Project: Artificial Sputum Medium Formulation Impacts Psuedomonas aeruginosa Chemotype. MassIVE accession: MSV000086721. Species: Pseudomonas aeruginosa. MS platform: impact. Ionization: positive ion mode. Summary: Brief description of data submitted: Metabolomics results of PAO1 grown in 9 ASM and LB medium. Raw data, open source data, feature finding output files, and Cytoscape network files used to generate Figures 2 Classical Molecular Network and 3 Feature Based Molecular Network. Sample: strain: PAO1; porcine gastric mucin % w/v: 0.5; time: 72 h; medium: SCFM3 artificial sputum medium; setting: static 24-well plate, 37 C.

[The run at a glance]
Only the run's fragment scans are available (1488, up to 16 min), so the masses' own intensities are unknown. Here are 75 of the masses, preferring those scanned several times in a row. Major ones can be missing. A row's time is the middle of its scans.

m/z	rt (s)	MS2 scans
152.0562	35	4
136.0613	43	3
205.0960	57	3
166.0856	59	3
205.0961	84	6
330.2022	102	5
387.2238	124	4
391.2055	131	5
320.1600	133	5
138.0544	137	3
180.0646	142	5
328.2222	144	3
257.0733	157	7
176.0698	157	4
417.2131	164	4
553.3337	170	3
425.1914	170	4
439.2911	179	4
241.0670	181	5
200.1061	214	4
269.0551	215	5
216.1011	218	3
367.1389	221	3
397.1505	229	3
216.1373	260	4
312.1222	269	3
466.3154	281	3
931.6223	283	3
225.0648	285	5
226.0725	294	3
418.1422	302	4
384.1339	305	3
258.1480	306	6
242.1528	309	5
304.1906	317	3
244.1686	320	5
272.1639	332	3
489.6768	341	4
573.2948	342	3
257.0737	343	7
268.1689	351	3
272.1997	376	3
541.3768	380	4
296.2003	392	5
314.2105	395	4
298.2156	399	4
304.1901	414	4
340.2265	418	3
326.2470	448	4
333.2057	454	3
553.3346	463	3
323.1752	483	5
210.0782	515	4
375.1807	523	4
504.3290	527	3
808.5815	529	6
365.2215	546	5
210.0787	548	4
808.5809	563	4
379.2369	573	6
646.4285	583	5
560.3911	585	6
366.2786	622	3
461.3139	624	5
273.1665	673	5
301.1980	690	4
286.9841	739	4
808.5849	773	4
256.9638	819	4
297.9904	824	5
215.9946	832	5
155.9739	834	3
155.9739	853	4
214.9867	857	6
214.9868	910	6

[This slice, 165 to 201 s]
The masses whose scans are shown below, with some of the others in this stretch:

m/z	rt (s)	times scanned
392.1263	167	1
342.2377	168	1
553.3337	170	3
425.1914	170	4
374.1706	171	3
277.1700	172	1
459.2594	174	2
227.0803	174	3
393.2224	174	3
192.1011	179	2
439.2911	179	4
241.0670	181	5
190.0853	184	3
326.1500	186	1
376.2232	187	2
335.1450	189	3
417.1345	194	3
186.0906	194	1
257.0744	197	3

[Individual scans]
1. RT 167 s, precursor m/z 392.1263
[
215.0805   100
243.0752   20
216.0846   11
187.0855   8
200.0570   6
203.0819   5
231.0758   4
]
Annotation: Likely formula C18H21N3O5S ([M+H]+, ion C18H22N3O5S+). Confidence 0.71.
Peaks:
  187.0855 = C11H11N2O+
  200.0570 = C5H14NO5S+ loss of C13H8N2
  203.0819 = C11H11N2O2+ loss of C7H11NO3S
  215.0805 = C12H11N2O2+ loss of C6H11NO3S
  231.0758 = C12H11N2O3+ loss of C6H11NO2S
  243.0752 = C13H11N2O3+ loss of C5H11NO2S

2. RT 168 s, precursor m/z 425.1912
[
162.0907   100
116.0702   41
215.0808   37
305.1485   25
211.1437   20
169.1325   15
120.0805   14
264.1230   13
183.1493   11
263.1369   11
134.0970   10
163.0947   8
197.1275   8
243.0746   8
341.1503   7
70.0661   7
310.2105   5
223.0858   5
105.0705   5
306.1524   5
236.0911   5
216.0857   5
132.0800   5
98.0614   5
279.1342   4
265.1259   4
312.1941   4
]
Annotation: Tentative composition C20H29N2O8+. This scan alone may not settle the call. Confidence 0.68.
Peaks:
  70.0661 = C4H8N+
  105.0705 = C8H9+
  116.0702 = C5H10NO2+
  120.0805 = C8H10N+
  132.0800 = C9H10N+
  134.0970 = C9H12N+
  162.0907 = C10H12NO+
  169.1325 = C9H17N2O+
  183.1493 = C10H19N2O+
  197.1275 = C10H17N2O2+
  211.1437 = C11H19N2O2+
  215.0808 = C12H11N2O2+
  223.0858 = C14H11N2O+
  236.0911 = C12H14NO4+ loss of C8H15NO4
  263.1369 = C14H19N2O3+ loss of C6H10O5
  264.1230 = C14H18NO4+ loss of C6H11NO4
  279.1342 = C14H19N2O4+ loss of C6H10O4
  305.1485 = C16H21N2O4+ loss of C4H8O4
  341.1503 = C19H21N2O4+
Candidates for C20H28N2O8 [M+H]+, with the chance of each:
  O=C(O)C(Cc1ccccc1)NC(=O)C1CCCN1CC1(O)OC(CO)C(O)C1O (in silico): 0.06
  O=C(O)C(Cc1ccccc1)NC(=O)C1CCCN1CC(=O)C(O)C(O)C(O)CO (in silico): 0.04
  not listed: 0.90

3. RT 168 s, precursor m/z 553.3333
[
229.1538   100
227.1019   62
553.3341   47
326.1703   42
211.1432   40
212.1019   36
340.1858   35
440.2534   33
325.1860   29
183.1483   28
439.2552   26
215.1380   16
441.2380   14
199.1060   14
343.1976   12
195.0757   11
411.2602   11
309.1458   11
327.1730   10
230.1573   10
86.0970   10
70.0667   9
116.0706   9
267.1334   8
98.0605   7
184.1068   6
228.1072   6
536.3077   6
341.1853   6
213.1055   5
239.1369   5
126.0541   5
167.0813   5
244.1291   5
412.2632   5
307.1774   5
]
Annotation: Likely formula C26H44N6O7 ([M+H]+, ion C26H45N6O7+). Confidence 0.72.
Peaks:
  86.0970 = C5H12N+
  98.0605 = C5H8NO+
  116.0706 = C5H10NO2+
  126.0541 = C6H8NO2+
  167.0813 = C8H11N2O2+
  183.1483 = C10H19N2O+
  184.1068 = C8H14N3O2+
  195.0757 = C9H11N2O3+
  211.1432 = C11H19N2O2+
  212.1019 = C9H14N3O3+
  215.1380 = C10H19N2O3+
  229.1538 = C11H21N2O3+
  244.1291 = C10H18N3O4+
  309.1458 = C15H21N2O5+
  325.1860 = C15H25N4O4+
  326.1703 = C15H24N3O5+
  340.1858 = C16H26N3O5+
  343.1976 = C15H27N4O5+
  439.2552 = C21H35N4O6+ loss of C5H10N2O
  440.2534 = C25H34N3O4+
  536.3077 = C26H42N5O7+ loss of NH3
  553.3341 = precursor

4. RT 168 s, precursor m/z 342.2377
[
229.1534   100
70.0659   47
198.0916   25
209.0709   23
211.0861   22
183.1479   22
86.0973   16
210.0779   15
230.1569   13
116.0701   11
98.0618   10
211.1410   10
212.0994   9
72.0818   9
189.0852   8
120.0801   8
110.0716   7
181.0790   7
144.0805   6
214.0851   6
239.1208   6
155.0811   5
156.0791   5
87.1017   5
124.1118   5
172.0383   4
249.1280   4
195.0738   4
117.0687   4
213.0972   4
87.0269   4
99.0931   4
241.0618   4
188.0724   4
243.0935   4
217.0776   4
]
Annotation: [M+H]+ of C17H31N3O4; probably diprotin A, CCC(C)C(N)C(=O)N1CCCC1C(=O)NC(C(=O)O)C(C)CC or a near isomer. Confidence 0.74. Class: Carboxylic acids and derivatives.
Peaks:
  70.0659 = C4H8N+
  72.0818 = C4H10N+
  86.0973 = C5H12N+
  110.0716 = C5H8N3+
  116.0701 = C5H10NO2+
  117.0687 = C9H9+
  120.0801 = C8H10N+
  124.1118 = C8H14N+
  144.0805 = C10H10N+
  155.0811 = C7H11N2O2+ loss of C10H21NO2
  172.0383 = C10H6NO2+
  183.1479 = C10H19N2O+ loss of C7H13NO3
  189.0852 = C7H13N2O4+ loss of C10H19N
  229.1534 = C11H21N2O3+ loss of C6H11NO
Candidates for C17H31N3O4 [M+H]+, with the chance of each:
  diprotin A, CCC(C)C(N)C(=O)N1CCCC1C(=O)NC(C(=O)O)C(C)CC: 0.34
  Ile-Pro-Leu, CCC(C)C(N)C(=O)N1CCCC1C(=O)NC(CC(C)C)C(=O)O: 0.09
  Leu-Pro-Ile, CCC(C)C(NC(=O)C1CCCN1C(=O)C(N)CC(C)C)C(=O)O: 0.07
  CCC(C)C(N)C(=O)N1CCCC1C(=O)NC(C(=O)OC)C(C)C (in silico): 0.03
  not listed: 0.47

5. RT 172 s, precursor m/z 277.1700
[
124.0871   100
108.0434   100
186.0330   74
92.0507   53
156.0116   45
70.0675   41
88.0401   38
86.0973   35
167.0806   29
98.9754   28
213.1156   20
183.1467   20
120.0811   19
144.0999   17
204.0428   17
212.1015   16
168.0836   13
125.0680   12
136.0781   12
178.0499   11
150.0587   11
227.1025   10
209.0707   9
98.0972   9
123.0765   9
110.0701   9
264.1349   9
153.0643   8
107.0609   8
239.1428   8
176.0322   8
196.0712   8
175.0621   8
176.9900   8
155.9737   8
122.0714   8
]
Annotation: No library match. Formula: undetermined. Low-mass fragments fit 120.0811 C8H10N+, 98.0972 C6H12N+, 88.0401 C3H6NO2+, 86.0973 C5H12N+.

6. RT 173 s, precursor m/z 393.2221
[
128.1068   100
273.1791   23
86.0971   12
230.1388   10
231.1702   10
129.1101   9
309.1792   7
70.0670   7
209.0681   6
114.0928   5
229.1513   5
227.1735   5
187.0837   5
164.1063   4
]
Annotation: Tentative composition C17H33N2O8+. Confidence 0.68.
Peaks:
  86.0971 = C5H12N+
  128.1068 = C7H14NO+
  164.1063 = C10H14NO+
  227.1735 = C12H23N2O2+ loss of C5H10O6
  230.1388 = C11H20NO4+ loss of C6H13NO4
  231.1702 = C11H23N2O3+ loss of C6H10O5
  273.1791 = C13H25N2O4+ loss of C4H8O4
  309.1792 = C16H25N2O4+

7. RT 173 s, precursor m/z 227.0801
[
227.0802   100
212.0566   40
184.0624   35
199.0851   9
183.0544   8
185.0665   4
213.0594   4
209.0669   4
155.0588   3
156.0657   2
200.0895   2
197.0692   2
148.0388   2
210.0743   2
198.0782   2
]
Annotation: Level 3: related to the [M+H]+ ion of Pyocyanin, Cn1c2cccc(=O)c-2nc2ccccc21, with +O (+15.9949 Da). Formula C13H10N2O2, [M+H]+. Likely change: an extra oxygen (hydroxylated or oxidized form). The link is tentative.
Peaks:
  183.0544 = C11H7N2O+ loss of C2H4O
  184.0624 = C11H8N2O+•
  197.0692 = C12H9N2O+ loss of CH2O
  199.0851 = C12H11N2O+ loss of CO
  212.0566 = C12H8N2O2+•
  227.0802 = precursor

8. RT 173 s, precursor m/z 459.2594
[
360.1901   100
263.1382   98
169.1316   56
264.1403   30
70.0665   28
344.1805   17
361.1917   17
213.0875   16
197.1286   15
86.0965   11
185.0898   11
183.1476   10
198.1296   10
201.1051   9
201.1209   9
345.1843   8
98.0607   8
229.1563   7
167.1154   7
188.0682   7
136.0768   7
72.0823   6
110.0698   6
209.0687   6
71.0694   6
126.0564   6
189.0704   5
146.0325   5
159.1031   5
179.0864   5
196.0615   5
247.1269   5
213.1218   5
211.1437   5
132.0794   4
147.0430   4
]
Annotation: Likely formula C24H34N4O5 ([M+H]+, ion C24H35N4O5+). Confidence 0.93. Class: Polypeptides. This scan alone may not settle the call.
Peaks:
  86.0965 = C5H12N+
  98.0607 = C5H8NO+
  110.0698 = C5H8N3+
  132.0794 = C9H10N+
  147.0430 = C9H7O2+
  179.0864 = C14H11+
  183.1476 = C10H19N2O+
  189.0704 = C15H9+
  197.1286 = C10H17N2O2+
  211.1437 = C11H19N2O2+
  213.0875 = C9H13N2O4+
  213.1218 = C10H17N2O3+
  247.1269 = C10H19N2O5+
  263.1382 = C14H19N2O3+ loss of C10H16N2O2
  360.1901 = C19H26N3O4+ loss of C5H9NO
Candidates for C24H34N4O5 [M+H]+, with the chance of each:
  CC(C)C(N)C(=O)N1CCCC1C(=O)N1CCCC1C(=O)NC(Cc1ccccc1)C(=O)O (in silico): 0.20
  not listed: 0.80

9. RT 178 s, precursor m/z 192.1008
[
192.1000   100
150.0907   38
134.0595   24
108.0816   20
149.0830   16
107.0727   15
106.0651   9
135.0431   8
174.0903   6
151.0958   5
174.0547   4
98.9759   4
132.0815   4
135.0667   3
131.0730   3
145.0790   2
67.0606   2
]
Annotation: Composition C11H14NO2+; not identified further. Confidence 1.00. Class: Pyridines and derivatives.
Peaks:
  106.0651 = C7H8N+ loss of C4H6O2
  107.0727 = C7H9N+•
  108.0816 = C7H10N+ loss of C4H4O2
  132.0815 = C9H10N+ loss of C2H4O2
  134.0595 = C8H8NO+ loss of C3H6O
  135.0431 = C8H7O2+ loss of C3H7N
  149.0830 = C9H11NO+•
  150.0907 = C9H12NO+ loss of C2H2O
  174.0903 = C11H12NO+ loss of H2O
  192.1000 = precursor

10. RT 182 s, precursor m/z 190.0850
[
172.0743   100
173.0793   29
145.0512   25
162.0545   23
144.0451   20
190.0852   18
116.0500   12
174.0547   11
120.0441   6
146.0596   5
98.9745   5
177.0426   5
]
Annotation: Likely formula C11H11NO2 ([M+H]+, ion C11H12NO2+). Confidence 0.91.
Peaks:
  116.0500 = C8H6N+ loss of C3H6O2
  120.0441 = C7H6NO+ loss of C4H6O
  144.0451 = C9H6NO+ loss of C2H6O
  145.0512 = C9H7NO+•
  146.0596 = C9H8NO+ loss of C2H4O
  162.0545 = C9H8NO2+ loss of C2H4
  172.0743 = C11H10NO+ loss of H2O
  174.0547 = C10H8NO2+ loss of CH4
  190.0852 = precursor
Candidates for C11H11NO2 [M+H]+, with the chance of each:
  2-(1-hydroxyethyl)-1H-quinolin-4-one, CC(O)c1cc(=O)c2ccccc2[nH]1: 0.06
  Indole-3-propionic acid, O=C(O)CCc1c[nH]c2ccccc12: 0.04
  not listed: 0.90

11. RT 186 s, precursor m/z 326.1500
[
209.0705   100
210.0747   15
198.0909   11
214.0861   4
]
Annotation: Likely formula C18H19N3O3 ([M+H]+, ion C18H20N3O3+). This scan alone may not settle the call. Confidence 0.71.
Peaks:
  198.0909 = C13H12NO+ loss of C5H8N2O2
  209.0705 = C13H9N2O+ loss of C5H11NO2
  214.0861 = C13H12NO2+ loss of C5H8N2O

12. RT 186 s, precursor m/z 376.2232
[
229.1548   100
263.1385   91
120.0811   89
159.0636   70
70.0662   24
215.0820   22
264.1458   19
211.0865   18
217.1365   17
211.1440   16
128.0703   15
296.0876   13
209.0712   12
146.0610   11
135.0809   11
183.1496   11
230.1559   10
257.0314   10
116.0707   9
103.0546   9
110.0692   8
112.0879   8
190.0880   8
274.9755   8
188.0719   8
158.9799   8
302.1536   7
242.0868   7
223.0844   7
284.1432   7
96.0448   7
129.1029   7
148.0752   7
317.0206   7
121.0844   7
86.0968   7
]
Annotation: Tentative composition C20H30N3O4+. Confidence 0.58.
Peaks:
  70.0662 = C4H8N+
  86.0968 = C5H12N+
  96.0448 = C5H6NO+
  103.0546 = C8H7+
  116.0707 = C5H10NO2+
  120.0811 = C8H10N+
  128.0703 = C6H10NO2+
  129.1029 = C6H13N2O+
  135.0809 = C9H11O+
  148.0752 = C9H10NO+
  183.1496 = C10H19N2O+ loss of C10H11NO3
  211.1440 = C11H19N2O2+ loss of C9H11NO2
  215.0820 = C12H11N2O2+ loss of C8H19NO2
  229.1548 = C11H21N2O3+ loss of C9H9NO
  263.1385 = C14H19N2O3+ loss of C6H11NO
  264.1458 = C14H20N2O3+•
Candidates for C20H29N3O4 [M+H]+, with the chance of each:
  Phe-Pro-Ile, CCC(C)C(NC(=O)C1CCCN1C(=O)C(N)Cc1ccccc1)C(=O)O: 0.32
  not listed: 0.68

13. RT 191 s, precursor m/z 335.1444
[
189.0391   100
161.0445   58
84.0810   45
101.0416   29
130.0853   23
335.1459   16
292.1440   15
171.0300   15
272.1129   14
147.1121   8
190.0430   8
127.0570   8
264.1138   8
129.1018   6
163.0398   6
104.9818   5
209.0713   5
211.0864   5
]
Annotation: Tentatively Lipoyllysine, NC(CCCCNC(=O)CCCCC1CCSS1)C(=O)O (C14H26N2O3S2, [M+H]+). Confidence 0.70. Class: Dithiolanes.
Peaks:
  84.0810 = C5H10N+
  101.0416 = C5H9S+
  104.9818 = C3H5S2+
  127.0570 = C7H11S+
  129.1018 = C6H13N2O+
  130.0853 = C6H12NO2+
  147.1121 = C6H15N2O2+ loss of C8H12OS2
  161.0445 = C7H13S2+ loss of C7H14N2O3
  163.0398 = C9H7O3+
  171.0300 = C8H11S2+ loss of C6H16N2O3
  189.0391 = C8H13OS2+ loss of C6H14N2O2
  272.1129 = C13H22NOS2+ loss of CH5NO2
  335.1459 = precursor
Candidates for C14H26N2O3S2 [M+H]+, with the chance of each:
  Lipoyllysine, NC(CCCCNC(=O)CCCCC1CCSS1)C(=O)O: 0.70
  6-amino-2-[5-(dithiolan-3-yl)pentanoylamino]hexanoic acid, NCCCCC(NC(=O)CCCCC1CCSS1)C(=O)O: 0.04
  not listed: 0.26

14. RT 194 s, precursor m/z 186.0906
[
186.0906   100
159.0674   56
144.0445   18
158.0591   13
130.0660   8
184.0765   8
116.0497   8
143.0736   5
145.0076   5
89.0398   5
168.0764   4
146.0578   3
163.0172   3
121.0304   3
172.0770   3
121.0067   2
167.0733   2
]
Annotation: Likely formula C12H11NO ([M+H]+, ion C12H12NO+). Confidence 0.96. Class: Quinolines and derivatives.
Peaks:
  116.0497 = C8H6N+ loss of C4H6O
  130.0660 = C9H8N+ loss of C3H4O
  144.0445 = C9H6NO+ loss of C3H6
  158.0591 = C10H8NO+ loss of C2H4
  159.0674 = C10H9NO+•
  186.0906 = precursor

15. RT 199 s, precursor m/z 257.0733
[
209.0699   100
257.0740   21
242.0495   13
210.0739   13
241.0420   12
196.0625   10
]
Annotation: Likely formula C14H12N2OS ([M+H]+, ion C14H13N2OS+). Confidence 0.96.
Peaks:
  209.0699 = C13H9N2O+ loss of CH4S
  241.0420 = C13H9N2OS+ loss of CH4
  242.0495 = C13H10N2OS+•
  257.0740 = precursor

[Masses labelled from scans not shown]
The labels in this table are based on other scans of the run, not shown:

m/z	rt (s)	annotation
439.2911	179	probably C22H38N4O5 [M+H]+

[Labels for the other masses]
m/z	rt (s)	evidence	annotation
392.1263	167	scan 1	probably C18H21N3O5S [M+H]+
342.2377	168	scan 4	likely diprotin A or an isomer, C17H31N3O4 [M+H]+
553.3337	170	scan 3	probably C26H44N6O7 [M+H]+
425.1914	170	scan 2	tentatively C20H29N2O8+
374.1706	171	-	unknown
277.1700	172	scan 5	unknown
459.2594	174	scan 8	probably C24H34N4O5 [M+H]+
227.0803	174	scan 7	probably C13H10N2O2 [M+H]+
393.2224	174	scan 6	tentatively C17H33N2O8+
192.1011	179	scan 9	C11H14NO2+
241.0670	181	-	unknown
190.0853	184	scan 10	probably C11H11NO2 [M+H]+
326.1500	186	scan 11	probably C18H19N3O3 [M+H]+
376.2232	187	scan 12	tentatively C20H30N3O4+
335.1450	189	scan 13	tentatively Lipoyllysine, C14H26N2O3S2 [M+H]+
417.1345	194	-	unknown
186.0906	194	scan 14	probably C12H11NO [M+H]+
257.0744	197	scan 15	probably C14H12N2OS [M+H]+